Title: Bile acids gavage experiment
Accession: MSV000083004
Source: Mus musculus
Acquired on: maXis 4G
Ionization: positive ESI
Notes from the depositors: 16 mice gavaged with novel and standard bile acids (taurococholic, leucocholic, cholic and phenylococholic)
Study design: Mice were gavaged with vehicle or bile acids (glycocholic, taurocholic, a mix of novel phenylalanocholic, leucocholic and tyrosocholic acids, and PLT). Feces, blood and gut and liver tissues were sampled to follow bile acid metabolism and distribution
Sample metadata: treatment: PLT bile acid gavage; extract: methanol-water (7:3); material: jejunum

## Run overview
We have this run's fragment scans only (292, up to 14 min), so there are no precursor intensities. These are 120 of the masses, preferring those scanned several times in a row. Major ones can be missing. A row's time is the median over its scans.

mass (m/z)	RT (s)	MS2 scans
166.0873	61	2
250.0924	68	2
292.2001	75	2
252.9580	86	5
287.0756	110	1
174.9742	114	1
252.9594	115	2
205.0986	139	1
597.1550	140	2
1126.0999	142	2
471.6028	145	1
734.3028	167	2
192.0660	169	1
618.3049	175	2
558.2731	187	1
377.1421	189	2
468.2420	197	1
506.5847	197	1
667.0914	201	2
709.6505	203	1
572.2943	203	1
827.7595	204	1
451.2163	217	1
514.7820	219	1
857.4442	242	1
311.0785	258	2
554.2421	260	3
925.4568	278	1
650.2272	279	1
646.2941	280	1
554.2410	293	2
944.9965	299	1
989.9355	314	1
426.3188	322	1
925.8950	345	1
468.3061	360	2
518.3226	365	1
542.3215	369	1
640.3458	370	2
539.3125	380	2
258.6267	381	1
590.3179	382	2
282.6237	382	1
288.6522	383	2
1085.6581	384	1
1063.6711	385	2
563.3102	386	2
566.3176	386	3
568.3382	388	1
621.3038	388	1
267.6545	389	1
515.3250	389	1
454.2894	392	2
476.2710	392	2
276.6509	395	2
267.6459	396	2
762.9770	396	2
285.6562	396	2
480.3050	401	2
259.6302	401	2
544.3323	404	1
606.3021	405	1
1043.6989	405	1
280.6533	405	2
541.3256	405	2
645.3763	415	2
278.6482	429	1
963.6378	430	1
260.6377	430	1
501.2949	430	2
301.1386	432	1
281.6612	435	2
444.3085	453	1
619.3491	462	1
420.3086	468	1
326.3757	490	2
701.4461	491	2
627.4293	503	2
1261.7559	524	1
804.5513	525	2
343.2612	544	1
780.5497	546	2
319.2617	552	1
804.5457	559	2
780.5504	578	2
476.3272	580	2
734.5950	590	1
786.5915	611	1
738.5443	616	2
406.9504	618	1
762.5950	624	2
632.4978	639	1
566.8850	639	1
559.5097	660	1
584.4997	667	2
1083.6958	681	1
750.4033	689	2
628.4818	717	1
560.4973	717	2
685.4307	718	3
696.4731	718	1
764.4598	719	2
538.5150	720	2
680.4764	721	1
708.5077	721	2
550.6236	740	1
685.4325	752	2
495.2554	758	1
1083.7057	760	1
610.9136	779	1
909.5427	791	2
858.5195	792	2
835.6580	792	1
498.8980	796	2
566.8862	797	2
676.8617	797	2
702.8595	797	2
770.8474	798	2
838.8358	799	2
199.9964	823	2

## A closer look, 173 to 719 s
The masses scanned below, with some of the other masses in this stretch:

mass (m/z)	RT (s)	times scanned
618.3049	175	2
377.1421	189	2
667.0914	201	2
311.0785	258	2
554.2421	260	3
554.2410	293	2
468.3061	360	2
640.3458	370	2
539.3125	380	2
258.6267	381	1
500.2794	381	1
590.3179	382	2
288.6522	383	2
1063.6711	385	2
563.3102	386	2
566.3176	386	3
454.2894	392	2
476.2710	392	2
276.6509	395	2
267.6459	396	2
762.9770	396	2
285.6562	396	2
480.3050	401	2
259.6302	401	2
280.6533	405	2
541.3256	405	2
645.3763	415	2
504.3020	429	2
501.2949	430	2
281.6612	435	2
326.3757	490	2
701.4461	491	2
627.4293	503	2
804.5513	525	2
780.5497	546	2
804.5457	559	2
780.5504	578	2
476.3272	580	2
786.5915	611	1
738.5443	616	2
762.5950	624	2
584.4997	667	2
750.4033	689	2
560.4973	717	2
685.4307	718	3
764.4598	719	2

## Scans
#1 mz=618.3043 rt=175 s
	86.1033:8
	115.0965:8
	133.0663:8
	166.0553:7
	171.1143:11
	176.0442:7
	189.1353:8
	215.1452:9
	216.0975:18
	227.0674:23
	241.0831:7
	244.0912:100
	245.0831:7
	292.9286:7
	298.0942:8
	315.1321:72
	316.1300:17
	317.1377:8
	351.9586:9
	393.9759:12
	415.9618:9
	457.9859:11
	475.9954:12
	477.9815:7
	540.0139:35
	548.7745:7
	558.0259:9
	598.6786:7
Ion C25H44N7O11+, likely [M+H]+ of C25H43N7O11; structure open. This scan alone may not settle the call.
Possible structures for C25H43N7O11 [M+H]+ (probability):
CC(NC(=O)C(CCC(N)=O)NC(=O)C(N)CC(=O)O)C(=O)NC(C(=O)NC(CO)C(=O)NC(C(=O)O)C(C)C)C(C)C (in silico) 10%
other 90%
Peak formulas, by exact mass:
171.1143 C8H15N2O2+
189.1353 C7H17N4O2+
216.0975 C8H14N3O4+

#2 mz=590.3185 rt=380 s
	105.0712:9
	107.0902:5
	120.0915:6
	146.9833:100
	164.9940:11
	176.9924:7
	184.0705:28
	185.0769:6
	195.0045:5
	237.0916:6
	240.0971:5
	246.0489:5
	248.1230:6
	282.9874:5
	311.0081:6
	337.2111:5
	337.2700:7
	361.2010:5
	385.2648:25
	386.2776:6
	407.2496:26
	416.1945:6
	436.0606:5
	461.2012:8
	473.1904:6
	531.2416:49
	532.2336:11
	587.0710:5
Tentatively the lipid LPC 22:6 (C30H50NO7P, [M+Na]+). This scan alone may not settle the call.
Peak formulas, by exact mass:
105.0712 C8H9+
146.9833 C4H4O4P+
176.9924 C3H7NaO5P+
237.0916 C16H13O2+
337.2700 C19H38NaO3+
386.2776 C19H42NNaO3P+

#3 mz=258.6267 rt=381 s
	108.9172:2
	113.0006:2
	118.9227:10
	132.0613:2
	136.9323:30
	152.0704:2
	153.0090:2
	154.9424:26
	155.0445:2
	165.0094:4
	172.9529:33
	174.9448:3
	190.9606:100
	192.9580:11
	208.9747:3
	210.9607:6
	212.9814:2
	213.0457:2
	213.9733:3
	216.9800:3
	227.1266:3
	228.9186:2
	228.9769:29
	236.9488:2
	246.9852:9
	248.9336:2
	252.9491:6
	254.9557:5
Likely inorganic or metal-containing ion.

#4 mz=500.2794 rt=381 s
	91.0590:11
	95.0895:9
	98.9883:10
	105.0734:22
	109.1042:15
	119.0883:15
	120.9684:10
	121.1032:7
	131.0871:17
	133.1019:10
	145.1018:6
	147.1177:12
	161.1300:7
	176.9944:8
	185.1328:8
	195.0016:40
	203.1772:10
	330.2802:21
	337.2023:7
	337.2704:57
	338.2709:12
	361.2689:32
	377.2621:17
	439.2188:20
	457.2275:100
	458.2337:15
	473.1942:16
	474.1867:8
Fragments with one fitting formula: 147.1177 C11H15+, 145.1018 C11H13+, 133.1019 C10H13+.

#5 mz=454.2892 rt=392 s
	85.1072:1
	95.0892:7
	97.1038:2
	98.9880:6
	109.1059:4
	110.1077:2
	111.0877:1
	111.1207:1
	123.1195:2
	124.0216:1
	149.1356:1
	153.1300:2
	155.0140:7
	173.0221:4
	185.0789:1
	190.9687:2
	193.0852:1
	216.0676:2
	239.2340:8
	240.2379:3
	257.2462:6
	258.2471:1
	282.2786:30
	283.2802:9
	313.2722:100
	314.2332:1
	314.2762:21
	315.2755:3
Lipid: LPE 16:0 (C21H44NO7P, [M+H]+). The spectrum gives chain length, not branching or attachment site.
Peak formulas, by exact mass:
173.0221 C3H10O6P+
257.2462 C16H33O2+ (loss of C5H12NO5P)
282.2786 C18H36NO+ (loss of C3H9O6P)
313.2722 C19H37O3+ (loss of C2H8NO4P)

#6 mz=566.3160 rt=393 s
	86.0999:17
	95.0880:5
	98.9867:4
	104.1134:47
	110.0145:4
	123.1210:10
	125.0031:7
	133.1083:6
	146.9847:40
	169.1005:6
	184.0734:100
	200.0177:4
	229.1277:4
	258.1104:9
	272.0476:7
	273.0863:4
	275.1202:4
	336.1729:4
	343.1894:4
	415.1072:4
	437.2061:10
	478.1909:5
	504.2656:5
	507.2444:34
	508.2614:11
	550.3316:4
Best ion formula, uncertain: C28H50NNaO7P+. Class: Glycerophospholipids.
Peak formulas, by exact mass:
146.9847 C4H4O4P+
169.1005 C13H13+
273.0863 C10H19NaO5P+
437.2061 C21H35NaO6P+ (loss of C7H15NO)

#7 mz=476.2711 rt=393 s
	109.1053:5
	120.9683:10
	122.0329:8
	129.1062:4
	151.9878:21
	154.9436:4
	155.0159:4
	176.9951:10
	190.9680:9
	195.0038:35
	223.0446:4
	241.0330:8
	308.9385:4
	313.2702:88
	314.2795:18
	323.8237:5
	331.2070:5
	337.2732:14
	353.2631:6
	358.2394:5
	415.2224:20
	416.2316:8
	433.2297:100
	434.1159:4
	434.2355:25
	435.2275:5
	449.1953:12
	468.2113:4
Comes out with scan 5, and the two masses fit one molecule, C21H44NO7P, as [M+H]+ there and [M+Na]+ here. Tentatively the lipid LPE 16:0 (C21H44NO7P, [M+Na]+).

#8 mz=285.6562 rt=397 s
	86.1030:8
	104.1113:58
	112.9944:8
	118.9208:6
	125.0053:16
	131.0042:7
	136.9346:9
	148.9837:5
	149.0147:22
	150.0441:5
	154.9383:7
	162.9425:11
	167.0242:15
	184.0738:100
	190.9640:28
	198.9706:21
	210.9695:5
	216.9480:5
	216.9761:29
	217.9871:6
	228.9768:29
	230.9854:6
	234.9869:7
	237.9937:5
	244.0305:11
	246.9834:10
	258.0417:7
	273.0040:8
Likely inorganic or metal-containing ion. This scan alone may not settle the call.

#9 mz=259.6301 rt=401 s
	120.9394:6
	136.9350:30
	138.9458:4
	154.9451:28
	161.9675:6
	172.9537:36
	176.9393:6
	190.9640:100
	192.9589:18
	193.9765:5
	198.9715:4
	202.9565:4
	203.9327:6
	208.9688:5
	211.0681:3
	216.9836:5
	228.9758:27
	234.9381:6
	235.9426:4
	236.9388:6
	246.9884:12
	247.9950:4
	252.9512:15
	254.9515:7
Likely inorganic or metal-containing ion.

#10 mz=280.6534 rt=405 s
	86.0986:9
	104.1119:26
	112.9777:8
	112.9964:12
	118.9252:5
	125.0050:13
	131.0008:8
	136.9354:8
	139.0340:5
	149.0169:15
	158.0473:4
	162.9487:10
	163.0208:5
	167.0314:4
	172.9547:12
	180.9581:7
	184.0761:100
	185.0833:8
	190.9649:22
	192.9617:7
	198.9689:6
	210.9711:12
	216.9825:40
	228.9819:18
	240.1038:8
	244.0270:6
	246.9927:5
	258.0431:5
Likely inorganic or metal-containing ion. This scan alone may not settle the call.

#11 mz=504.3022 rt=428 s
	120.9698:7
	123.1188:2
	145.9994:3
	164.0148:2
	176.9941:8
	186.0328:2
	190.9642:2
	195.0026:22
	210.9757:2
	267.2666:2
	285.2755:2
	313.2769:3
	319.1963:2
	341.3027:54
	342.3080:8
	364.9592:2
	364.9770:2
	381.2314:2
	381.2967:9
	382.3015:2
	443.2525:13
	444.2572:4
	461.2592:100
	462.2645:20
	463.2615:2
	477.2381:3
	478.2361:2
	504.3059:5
The ion is C23H48NNaO7P+. This scan alone may not settle the call. Much of the strong signal is not assigned to this ion.

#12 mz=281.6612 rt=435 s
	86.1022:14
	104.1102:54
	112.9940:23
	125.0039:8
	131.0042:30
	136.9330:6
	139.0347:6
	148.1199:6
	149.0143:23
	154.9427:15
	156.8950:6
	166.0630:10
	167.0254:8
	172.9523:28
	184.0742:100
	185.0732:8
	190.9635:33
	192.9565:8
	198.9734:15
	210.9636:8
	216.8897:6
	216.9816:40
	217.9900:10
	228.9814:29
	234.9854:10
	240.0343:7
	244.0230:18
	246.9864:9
Likely inorganic or metal-containing ion. This scan alone may not settle the call.

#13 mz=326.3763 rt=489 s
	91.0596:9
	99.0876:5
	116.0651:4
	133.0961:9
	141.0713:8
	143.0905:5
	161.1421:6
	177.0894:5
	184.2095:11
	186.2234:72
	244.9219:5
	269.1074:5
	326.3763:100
The ion is C22H48N+.

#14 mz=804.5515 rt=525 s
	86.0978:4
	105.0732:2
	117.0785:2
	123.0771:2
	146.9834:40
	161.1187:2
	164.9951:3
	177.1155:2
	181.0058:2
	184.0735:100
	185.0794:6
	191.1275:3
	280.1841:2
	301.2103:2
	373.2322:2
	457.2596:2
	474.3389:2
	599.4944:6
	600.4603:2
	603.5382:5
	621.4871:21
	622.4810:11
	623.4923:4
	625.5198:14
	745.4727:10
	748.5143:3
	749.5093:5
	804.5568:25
Ion C46H79NO8P+, likely [M+H]+ of C46H78NO8P; structure open. Class: Glycerophospholipids.
Peak formulas, by exact mass:
146.9834 C4H4O4P+
184.0735 C5H15NO4P+
749.5093 C43H74O8P+ (loss of C3H5N)
804.5568 precursor

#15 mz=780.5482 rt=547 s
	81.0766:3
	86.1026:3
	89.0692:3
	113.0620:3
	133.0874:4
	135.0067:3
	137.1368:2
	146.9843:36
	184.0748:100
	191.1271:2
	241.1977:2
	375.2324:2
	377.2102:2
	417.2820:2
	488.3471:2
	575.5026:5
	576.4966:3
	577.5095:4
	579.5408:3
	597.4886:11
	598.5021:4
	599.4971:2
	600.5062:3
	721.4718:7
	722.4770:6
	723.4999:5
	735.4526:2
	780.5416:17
Best ion formula, uncertain: C42H80NNaO8P+. Class: Glycerophospholipids.
Peak formulas, by exact mass:
146.9843 C4H4O4P+
722.4770 C38H70NNaO8P+ (loss of C4H10)
723.4999 C39H73NaO8P+ (loss of C3H7N)

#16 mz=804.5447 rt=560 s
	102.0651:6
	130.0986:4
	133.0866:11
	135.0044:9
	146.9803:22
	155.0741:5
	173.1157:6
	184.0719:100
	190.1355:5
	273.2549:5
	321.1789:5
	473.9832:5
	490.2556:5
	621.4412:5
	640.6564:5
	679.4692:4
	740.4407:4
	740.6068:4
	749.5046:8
Best ion formula, uncertain: C46H79NO8P+. This scan alone may not settle the call.
Peak formulas, by exact mass:
490.2556 C23H41NO8P+
679.4692 C39H68O7P+ (loss of C7H11NO)

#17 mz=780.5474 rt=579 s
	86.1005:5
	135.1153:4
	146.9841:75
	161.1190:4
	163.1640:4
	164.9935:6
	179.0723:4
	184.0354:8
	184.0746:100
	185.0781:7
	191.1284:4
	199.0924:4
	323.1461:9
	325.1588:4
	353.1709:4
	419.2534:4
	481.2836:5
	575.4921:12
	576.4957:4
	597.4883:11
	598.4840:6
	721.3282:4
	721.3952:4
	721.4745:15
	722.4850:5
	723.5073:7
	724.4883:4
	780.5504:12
Ion C44H79NO8P+, likely [M+H]+ of C44H78NO8P; structure open. Class: Glycerophospholipids.
Peak formulas, by exact mass:
146.9841 C4H4O4P+
191.1284 C9H19O4+
724.4883 C40H71NO8P+ (loss of C4H8)
780.5504 precursor

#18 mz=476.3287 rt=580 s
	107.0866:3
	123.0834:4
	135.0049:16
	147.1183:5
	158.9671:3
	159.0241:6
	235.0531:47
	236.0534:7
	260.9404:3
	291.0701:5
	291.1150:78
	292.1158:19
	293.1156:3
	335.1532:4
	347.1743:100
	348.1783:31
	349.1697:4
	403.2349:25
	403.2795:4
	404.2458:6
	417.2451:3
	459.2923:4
Best ion formula, uncertain: C28H47NO3P+. This scan alone may not settle the call.

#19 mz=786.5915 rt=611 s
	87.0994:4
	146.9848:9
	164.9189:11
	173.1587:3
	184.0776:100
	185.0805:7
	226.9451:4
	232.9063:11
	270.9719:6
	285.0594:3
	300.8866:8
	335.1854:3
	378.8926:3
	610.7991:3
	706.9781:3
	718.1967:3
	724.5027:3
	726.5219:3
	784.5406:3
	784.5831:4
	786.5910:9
Best ion formula, uncertain: C44H85NO8P+. Much of the strong signal is not assigned to this ion.

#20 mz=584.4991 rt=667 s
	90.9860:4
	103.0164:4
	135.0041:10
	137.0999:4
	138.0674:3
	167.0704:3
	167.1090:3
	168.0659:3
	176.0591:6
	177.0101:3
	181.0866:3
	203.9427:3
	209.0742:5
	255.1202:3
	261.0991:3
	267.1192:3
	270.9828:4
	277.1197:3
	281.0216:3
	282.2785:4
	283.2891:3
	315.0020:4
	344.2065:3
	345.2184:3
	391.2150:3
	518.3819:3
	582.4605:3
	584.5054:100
The ion is C36H67NNaO3+. This ion alone may not settle the call.

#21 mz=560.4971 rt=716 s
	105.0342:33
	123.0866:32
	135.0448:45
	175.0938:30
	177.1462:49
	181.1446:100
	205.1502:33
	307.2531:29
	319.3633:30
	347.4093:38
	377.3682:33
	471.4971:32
The ion is C34H67NNaO3+. This ion alone may not settle the call.

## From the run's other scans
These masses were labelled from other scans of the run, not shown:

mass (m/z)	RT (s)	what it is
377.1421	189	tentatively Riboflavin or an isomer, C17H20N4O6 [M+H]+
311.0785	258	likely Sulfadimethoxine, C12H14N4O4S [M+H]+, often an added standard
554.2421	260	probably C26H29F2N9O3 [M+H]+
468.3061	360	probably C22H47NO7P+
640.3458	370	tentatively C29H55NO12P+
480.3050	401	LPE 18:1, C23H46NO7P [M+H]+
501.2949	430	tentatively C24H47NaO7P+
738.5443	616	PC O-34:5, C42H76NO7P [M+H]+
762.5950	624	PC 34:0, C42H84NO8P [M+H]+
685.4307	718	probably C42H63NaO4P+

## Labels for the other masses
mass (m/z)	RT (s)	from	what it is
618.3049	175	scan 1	probably C25H43N7O11 [M+H]+
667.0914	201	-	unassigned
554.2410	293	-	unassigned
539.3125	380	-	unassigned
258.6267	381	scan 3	probably an inorganic or metal-containing ion
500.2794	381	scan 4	unassigned
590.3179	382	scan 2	tentatively LPC 22:6, C30H50NO7P [M+Na]+
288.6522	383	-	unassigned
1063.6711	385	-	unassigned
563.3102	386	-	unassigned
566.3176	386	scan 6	tentatively C28H50NNaO7P+
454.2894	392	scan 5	LPE 16:0, C21H44NO7P [M+H]+
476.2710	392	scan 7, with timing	probably [M+Na]+ of the molecule that gives 454.2894 (LPE 16:0)
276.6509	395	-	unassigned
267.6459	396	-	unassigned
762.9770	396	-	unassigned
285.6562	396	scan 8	probably an inorganic or metal-containing ion
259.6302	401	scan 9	probably an inorganic or metal-containing ion
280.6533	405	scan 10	probably an inorganic or metal-containing ion
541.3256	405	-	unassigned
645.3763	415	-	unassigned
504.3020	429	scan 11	probably C23H48NNaO7P+ (the spectrum may be mixed)
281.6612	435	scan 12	probably an inorganic or metal-containing ion
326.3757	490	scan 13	probably C22H48N+
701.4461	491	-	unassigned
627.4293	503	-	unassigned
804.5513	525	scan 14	probably C46H78NO8P [M+H]+
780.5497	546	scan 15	tentatively C42H80NNaO8P+
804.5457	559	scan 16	tentatively C46H79NO8P+
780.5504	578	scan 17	probably C44H78NO8P [M+H]+
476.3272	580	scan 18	tentatively C28H47NO3P+
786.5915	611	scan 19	tentatively C44H85NO8P+ (the spectrum may be mixed)
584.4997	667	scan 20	probably C36H67NNaO3+
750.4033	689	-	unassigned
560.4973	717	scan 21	probably C34H67NNaO3+
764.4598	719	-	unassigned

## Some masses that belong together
- At 392 s, 2 masses probably come from one molecule, LPE 16:0 (C21H44NO7P): 454.2894 [M+H]+ and 476.2710 [M+Na]+.